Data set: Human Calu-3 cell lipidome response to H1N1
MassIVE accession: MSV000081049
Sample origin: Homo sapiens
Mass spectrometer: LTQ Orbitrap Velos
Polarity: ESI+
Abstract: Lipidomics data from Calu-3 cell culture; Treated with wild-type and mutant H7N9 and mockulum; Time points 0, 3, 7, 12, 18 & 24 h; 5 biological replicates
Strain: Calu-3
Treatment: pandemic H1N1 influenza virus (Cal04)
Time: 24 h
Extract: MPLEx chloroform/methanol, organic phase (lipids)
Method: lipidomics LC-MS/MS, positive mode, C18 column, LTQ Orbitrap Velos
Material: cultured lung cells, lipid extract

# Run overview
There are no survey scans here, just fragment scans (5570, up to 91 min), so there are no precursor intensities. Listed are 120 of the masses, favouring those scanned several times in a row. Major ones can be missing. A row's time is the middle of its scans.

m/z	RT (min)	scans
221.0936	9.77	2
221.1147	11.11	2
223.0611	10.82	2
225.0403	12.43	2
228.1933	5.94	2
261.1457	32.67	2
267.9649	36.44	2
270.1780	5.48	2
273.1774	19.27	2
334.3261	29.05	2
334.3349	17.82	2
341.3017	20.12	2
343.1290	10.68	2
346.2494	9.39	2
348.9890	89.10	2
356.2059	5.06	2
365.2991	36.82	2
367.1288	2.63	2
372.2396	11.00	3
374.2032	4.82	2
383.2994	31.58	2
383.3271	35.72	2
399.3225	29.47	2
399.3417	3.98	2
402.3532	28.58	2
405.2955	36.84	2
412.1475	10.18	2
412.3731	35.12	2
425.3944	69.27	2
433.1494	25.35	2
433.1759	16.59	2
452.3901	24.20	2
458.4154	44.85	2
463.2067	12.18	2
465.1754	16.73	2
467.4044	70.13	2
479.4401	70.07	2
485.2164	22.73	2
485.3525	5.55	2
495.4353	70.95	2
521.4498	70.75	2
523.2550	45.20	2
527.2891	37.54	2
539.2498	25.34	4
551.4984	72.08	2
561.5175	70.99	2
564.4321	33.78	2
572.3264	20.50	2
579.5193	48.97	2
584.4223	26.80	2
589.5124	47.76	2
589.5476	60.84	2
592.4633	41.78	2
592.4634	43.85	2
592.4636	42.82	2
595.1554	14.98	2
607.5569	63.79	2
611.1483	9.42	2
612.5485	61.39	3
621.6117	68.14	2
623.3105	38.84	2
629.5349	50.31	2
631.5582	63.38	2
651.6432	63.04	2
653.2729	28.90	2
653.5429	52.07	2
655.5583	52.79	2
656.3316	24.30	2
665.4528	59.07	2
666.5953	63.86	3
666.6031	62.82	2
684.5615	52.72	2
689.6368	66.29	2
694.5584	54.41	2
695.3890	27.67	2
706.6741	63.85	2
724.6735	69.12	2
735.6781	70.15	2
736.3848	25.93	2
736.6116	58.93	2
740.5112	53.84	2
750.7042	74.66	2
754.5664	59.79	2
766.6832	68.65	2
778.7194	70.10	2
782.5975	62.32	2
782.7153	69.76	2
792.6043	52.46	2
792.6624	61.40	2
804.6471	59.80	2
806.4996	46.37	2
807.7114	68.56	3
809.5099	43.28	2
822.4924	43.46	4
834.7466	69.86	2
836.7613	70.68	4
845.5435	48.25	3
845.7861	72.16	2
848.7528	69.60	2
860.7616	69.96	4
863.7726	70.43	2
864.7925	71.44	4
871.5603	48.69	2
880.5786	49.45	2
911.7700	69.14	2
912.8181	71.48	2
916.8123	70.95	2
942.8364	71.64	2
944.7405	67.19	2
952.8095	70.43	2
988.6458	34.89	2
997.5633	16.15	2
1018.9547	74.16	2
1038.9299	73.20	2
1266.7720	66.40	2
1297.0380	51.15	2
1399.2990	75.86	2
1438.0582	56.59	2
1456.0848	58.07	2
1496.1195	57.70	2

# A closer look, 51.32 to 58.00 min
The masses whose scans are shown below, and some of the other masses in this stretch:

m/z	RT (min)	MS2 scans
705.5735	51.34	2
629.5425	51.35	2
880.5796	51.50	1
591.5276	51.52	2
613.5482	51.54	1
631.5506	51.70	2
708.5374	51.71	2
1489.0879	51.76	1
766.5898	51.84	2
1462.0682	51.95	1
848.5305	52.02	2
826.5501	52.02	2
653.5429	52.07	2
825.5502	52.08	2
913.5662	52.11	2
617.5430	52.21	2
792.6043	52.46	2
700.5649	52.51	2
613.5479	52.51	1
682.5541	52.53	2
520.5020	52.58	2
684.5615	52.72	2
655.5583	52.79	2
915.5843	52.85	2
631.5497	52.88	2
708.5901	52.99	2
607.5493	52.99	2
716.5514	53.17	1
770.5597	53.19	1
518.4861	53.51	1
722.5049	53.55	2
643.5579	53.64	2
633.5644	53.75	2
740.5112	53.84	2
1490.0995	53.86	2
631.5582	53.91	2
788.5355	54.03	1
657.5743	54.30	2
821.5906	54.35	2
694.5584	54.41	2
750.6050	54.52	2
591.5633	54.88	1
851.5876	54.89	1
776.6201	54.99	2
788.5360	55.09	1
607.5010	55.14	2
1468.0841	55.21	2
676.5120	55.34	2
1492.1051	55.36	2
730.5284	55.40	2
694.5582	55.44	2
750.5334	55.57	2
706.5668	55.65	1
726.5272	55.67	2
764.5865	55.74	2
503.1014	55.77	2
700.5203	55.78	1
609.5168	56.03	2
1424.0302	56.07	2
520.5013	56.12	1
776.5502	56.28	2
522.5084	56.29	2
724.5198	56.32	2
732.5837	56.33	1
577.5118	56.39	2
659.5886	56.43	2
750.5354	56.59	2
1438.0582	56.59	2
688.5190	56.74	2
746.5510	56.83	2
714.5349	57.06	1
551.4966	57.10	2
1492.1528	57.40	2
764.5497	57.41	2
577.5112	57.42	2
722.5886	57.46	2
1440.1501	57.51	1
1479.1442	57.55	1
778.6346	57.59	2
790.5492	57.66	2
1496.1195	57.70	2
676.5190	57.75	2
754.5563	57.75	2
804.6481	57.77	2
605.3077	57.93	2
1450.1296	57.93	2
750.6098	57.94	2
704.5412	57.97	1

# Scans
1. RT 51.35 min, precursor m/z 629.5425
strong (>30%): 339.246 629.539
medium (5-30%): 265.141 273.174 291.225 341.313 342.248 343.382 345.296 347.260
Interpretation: Ion formula C41H73O4+; adduct and structure open. A better scan would help confirm this. Some main peaks are unassigned, so the spectrum may be mixed.

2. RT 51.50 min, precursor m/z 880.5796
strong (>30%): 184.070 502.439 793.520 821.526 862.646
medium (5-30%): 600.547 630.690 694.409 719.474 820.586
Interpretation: Lipid: PC 44:11 (C52H82NO8P, [M+H]+).
Peak assignments: 719.474 C45H68O5P+ | 821.526 C49H76NO7P+•

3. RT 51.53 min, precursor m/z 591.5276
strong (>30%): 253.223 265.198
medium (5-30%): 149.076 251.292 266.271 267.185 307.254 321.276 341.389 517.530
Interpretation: Ion formula C38H71O4+; adduct and structure open. A better scan would help confirm this.

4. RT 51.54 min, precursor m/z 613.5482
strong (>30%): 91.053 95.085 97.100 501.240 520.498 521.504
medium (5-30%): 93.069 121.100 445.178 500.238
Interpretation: Small ions: 121.100 C9H13+, 97.100 C7H13+, 95.085 C7H11+, 93.069 C7H9+, 91.053 C7H7+.

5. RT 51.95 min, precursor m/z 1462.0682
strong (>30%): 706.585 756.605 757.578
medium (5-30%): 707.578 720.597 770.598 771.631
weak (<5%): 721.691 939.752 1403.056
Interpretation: Best ion formula, uncertain: C78H156N2NaO16P2+. Another ion of the same compound would help confirm this. Some main peaks are unassigned, so the spectrum may be mixed.

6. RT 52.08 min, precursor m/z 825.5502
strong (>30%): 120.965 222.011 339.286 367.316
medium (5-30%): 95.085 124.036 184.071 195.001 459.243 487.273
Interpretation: Best ion formula, uncertain: C44H83NaO10P+. (p = 0.61).
Peak assignments: 95.085 C7H11+ | 195.001 C3H9NaO6P+ | 339.286 C21H39O3+ | 367.316 C23H43O3+ | 459.243 C21H41NaO7P+ | 487.273 C23H45NaO7P+

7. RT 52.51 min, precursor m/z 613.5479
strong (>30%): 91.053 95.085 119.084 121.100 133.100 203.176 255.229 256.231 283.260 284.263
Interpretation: Small ions: 133.100 C10H13+, 121.100 C9H13+, 119.084 C9H11+, 95.085 C7H11+, 91.053 C7H7+.

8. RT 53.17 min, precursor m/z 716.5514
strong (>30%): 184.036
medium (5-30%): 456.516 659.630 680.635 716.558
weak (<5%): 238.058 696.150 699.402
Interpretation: Best ion formula, uncertain: C40H79NO7P+. (p = 0.62).
Peak assignments: 184.036 C4H11NO5P+ | 716.558 C40H79NO7P+ (precursor)

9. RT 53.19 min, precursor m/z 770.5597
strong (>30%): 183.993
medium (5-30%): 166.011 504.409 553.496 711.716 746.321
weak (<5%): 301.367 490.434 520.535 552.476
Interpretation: Best ion formula, uncertain: C41H82NNaO8P+.

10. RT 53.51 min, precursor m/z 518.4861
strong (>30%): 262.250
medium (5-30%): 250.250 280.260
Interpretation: C34H64NO2+; most likely C34H65NO3 as [M+H-H2O]+. No structure assigned. (p = 0.97).
Peak assignments: 250.250 C17H32N+ | 262.250 C18H32N+ | 280.260 C18H34NO+

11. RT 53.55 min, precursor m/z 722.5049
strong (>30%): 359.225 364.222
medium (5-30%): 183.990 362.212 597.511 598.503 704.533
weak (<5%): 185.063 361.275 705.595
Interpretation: Ion formula C41H73NO7P+; adduct and structure open. A better scan would help confirm this. (p = 0.97).
Peak assignments: 183.990 C7H5O4P+• | 364.222 C17H35NO5P+

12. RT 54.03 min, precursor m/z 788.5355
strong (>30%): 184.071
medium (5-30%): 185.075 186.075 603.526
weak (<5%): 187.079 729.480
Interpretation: [M+H]+ of PS 36:2, C42H78NO10P. (p = 0.90).
Peak assignments: 184.071 C5H15NO4P+ | 603.526 C39H71O4+

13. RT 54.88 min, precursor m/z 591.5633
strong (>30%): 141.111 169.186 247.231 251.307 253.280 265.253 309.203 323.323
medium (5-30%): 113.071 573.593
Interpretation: Unassigned.

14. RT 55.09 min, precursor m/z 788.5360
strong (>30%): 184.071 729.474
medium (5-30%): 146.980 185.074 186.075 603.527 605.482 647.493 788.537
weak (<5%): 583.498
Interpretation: Probably PS 36:2, C42H78NO10P, as [M+H]+. (p = 0.85).
Peak assignments: 184.071 C5H15NO4P+ | 603.527 C39H71O4+ | 605.482 C34H70O6P+ | 647.493 C36H72O7P+ | 788.537 C42H79NO10P+ (precursor)

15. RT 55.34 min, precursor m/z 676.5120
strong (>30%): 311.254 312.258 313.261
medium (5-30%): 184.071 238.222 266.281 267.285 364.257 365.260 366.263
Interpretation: No annotation.

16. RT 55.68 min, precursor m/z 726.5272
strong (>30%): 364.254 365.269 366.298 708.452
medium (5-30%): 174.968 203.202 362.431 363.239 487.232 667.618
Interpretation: Best ion formula, uncertain: C41H75NO7P+. The selected precursor is its M+2 isotope peak.

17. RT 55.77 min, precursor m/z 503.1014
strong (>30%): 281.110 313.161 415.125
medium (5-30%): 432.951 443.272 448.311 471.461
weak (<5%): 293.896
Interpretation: Likely siloxane background ion. A better scan would help confirm this. (p = 0.93)

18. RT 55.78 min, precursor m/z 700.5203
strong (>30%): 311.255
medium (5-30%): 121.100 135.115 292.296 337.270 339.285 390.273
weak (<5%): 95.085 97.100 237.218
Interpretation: C39H75NO7P+; most likely C39H74NO7P as [M+H]+. No structure assigned. (p = 0.98). Likely class: Glycerophospholipids.
Peak assignments: 95.085 C7H11+ | 121.100 C9H13+ | 135.115 C10H15+ | 292.296 C20H38N+ | 311.255 C19H35O3+ | 337.270 C21H37O3+ | 339.285 C21H39O3+ | 390.273 C20H41NO4P+

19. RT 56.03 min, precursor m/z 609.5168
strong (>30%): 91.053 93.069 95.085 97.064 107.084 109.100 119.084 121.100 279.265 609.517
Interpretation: Tentative formulas, best first: C41H69O3+ 0.76. The first would be C41H68O3 as [M+H]+. Assuming C41H69O3+: assigned ions: 279.265 C19H35O+, 121.100 C9H13+, 119.084 C9H11+, 109.100 C8H13+, 107.084 C8H11+, 97.064 C6H9O+, 95.085 C7H11+, 93.069 C7H9+, 91.053 C7H7+.

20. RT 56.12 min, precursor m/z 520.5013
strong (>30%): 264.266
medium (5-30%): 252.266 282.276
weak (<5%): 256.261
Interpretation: Tentative formulas, best first: C32H67NNaO2+ 0.78. The first would be C32H67NO2 as [M+Na]+. Assuming C32H67NNaO2+: peaks explained: 282.276 C18H36NO+, 264.266 C18H34N+, 252.266 C17H34N+.

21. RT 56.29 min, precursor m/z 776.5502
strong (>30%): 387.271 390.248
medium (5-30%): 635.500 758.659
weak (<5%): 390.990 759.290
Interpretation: Ion formula C45H79NO7P+; adduct and structure open. A better scan would help confirm this. (p = 0.98)

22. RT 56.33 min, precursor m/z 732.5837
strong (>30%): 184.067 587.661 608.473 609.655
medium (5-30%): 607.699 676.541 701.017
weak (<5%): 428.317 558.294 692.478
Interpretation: Best ion formula, uncertain: C41H83NO7P+. Some main peaks are unassigned, so the spectrum may be mixed.

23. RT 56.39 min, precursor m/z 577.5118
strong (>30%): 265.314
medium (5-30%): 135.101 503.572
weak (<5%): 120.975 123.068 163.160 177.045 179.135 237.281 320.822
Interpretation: Ion formula C37H69O4+; adduct and structure open. A better scan would help confirm this.

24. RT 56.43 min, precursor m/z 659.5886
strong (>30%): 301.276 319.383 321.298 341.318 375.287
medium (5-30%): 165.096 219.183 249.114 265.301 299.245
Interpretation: Ion formula C43H79O4+; adduct and structure open. A better scan would help confirm this.

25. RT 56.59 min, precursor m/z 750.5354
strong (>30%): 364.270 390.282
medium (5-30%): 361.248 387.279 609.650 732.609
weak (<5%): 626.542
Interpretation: Best ion formula, uncertain: C43H77NO7P+.

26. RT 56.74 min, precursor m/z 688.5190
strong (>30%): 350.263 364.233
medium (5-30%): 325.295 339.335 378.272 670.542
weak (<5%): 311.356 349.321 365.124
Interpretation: C38H75NO7P+; most likely C38H74NO7P as [M+H]+. No structure assigned. A better scan would help confirm this. (p = 0.93).
Peak assignments: 378.272 C19H41NO4P+

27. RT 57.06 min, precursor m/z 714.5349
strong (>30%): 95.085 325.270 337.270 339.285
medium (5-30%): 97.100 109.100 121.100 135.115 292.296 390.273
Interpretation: C40H77NO7P+; most likely C40H76NO7P as [M+H]+. No structure assigned. (p = 0.99).
Peak assignments: 95.085 C7H11+ | 97.100 C7H13+ | 109.100 C8H13+ | 121.100 C9H13+ | 135.115 C10H15+ | 292.296 C20H38N+ | 325.270 C20H37O3+ | 337.270 C21H37O3+ | 339.285 C21H39O3+ | 390.273 C20H41NO4P+

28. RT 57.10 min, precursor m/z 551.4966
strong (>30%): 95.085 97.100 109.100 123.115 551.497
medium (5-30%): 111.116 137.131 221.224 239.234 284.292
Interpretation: Ion formula C35H67O4+; adduct and structure open. (p = 1.00). Likely class: Glycerolipids.
Peak assignments: 95.085 C7H11+ | 97.100 C7H13+ | 109.100 C8H13+ | 111.116 C8H15+ | 123.115 C9H15+ | 137.131 C10H17+ | 221.224 C16H29+ | 239.234 C16H31O+ | 551.497 C35H67O4+ (precursor)

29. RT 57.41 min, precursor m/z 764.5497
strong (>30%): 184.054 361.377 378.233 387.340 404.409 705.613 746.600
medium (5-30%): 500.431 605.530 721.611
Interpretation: Best ion formula, uncertain: C44H79NO7P+. A better scan would help confirm this.

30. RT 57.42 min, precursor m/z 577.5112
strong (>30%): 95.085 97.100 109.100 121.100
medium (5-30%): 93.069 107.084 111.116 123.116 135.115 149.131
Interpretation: C37H69O4+; most likely C37H70O5 as [M+H-H2O]+. No structure assigned. (p = 0.95). Likely class: Glycerolipids.
Peak assignments: 93.069 C7H9+ | 95.085 C7H11+ | 97.100 C7H13+ | 107.084 C8H11+ | 109.100 C8H13+ | 111.116 C8H15+ | 121.100 C9H13+ | 123.116 C9H15+ | 135.115 C10H15+ | 149.131 C11H17+

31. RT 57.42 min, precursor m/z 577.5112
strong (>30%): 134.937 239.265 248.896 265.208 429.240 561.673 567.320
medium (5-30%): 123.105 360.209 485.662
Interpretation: Best ion formula, uncertain: C35H70NaO4+. Another ion of the same compound would help confirm this. Some main peaks are unassigned, so the spectrum may be mixed.

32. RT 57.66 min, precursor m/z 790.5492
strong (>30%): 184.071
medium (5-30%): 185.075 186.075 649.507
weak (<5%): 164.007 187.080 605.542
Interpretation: C42H81NO10P+; most likely C42H80NO10P as [M+H]+. No structure assigned. A better scan would help confirm this. (p = 0.85).
Peak assignments: 184.071 C5H15NO4P+

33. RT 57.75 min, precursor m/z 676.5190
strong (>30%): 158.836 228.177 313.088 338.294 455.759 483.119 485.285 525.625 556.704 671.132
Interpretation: Ion formula C37H75NO7P+; adduct and structure open. A better scan would help confirm this.

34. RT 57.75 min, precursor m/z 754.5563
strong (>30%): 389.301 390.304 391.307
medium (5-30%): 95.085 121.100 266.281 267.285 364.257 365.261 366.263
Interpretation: Small ions: 121.100 C9H13+, 95.085 C7H11+.

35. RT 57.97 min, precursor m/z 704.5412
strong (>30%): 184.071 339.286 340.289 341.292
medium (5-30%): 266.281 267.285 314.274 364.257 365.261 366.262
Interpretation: No confident match or formula.

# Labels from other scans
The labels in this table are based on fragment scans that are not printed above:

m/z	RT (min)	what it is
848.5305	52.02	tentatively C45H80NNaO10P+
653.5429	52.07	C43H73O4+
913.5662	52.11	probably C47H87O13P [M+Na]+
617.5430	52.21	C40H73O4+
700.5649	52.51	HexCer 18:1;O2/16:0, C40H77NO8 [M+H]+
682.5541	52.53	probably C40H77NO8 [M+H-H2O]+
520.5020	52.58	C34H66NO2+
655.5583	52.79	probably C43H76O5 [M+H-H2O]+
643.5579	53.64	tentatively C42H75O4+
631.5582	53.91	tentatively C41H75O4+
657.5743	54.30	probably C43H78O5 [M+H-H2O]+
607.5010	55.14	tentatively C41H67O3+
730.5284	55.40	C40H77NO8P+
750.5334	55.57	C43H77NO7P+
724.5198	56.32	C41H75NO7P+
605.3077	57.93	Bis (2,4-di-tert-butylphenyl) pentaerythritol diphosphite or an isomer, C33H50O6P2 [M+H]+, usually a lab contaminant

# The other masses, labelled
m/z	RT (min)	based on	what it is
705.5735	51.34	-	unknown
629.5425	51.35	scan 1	probably C41H73O4+ (the spectrum may be mixed)
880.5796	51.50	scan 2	PC 44:11, C52H82NO8P [M+H]+
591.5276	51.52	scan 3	probably C38H71O4+
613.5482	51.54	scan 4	unknown
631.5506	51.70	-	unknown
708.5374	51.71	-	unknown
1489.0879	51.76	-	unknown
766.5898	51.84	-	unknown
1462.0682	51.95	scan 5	tentatively C78H156N2NaO16P2+ (the spectrum may be mixed)
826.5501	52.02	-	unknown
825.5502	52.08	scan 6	tentatively C44H83NaO10P+
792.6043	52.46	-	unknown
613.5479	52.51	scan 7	unknown
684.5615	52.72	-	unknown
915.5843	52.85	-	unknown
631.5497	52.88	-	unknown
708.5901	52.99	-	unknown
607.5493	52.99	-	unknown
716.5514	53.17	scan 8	tentatively C40H79NO7P+
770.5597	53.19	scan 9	tentatively C41H82NNaO8P+
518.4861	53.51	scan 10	probably C34H65NO3 [M+H-H2O]+
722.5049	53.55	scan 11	probably C41H73NO7P+
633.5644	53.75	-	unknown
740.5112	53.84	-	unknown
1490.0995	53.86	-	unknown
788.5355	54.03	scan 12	PS 36:2, C42H78NO10P [M+H]+
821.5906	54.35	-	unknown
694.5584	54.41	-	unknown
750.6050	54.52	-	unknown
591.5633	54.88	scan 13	unknown
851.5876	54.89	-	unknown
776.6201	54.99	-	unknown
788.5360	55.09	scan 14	likely PS 36:2, C42H78NO10P [M+H]+
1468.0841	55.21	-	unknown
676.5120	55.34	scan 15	unknown
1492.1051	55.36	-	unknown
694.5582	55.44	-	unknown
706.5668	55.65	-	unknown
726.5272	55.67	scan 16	perhaps an isotope peak of C41H75NO7P+
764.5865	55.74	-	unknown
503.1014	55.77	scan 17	probably a siloxane background ion
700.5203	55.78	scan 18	probably C39H74NO7P [M+H]+
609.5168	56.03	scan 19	unknown
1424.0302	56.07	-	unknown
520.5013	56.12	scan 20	unknown
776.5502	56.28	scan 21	probably C45H79NO7P+
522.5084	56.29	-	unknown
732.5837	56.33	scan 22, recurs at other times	tentatively C41H83NO7P+ (the spectrum may be mixed) (perhaps background, or a peak's tail)
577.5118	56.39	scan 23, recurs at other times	probably C37H69O4+ (perhaps background, or a peak's tail)
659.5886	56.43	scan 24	probably C43H79O4+
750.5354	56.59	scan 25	tentatively C43H77NO7P+
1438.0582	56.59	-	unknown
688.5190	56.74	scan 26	probably C38H74NO7P [M+H]+
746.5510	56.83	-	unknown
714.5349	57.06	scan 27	probably C40H76NO7P [M+H]+
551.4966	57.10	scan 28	C35H67O4+
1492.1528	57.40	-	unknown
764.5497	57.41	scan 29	tentatively C44H79NO7P+
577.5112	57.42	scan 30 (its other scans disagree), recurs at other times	probably C37H70O5 [M+H-H2O]+ (perhaps background, or a peak's tail)
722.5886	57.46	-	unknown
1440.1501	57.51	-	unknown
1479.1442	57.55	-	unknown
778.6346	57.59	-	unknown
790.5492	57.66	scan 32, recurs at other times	probably C42H80NO10P [M+H]+ (perhaps background, or a peak's tail)
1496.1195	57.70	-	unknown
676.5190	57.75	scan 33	probably C37H75NO7P+
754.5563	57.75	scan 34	unknown
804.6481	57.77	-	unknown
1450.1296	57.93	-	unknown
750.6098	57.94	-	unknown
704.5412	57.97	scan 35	unknown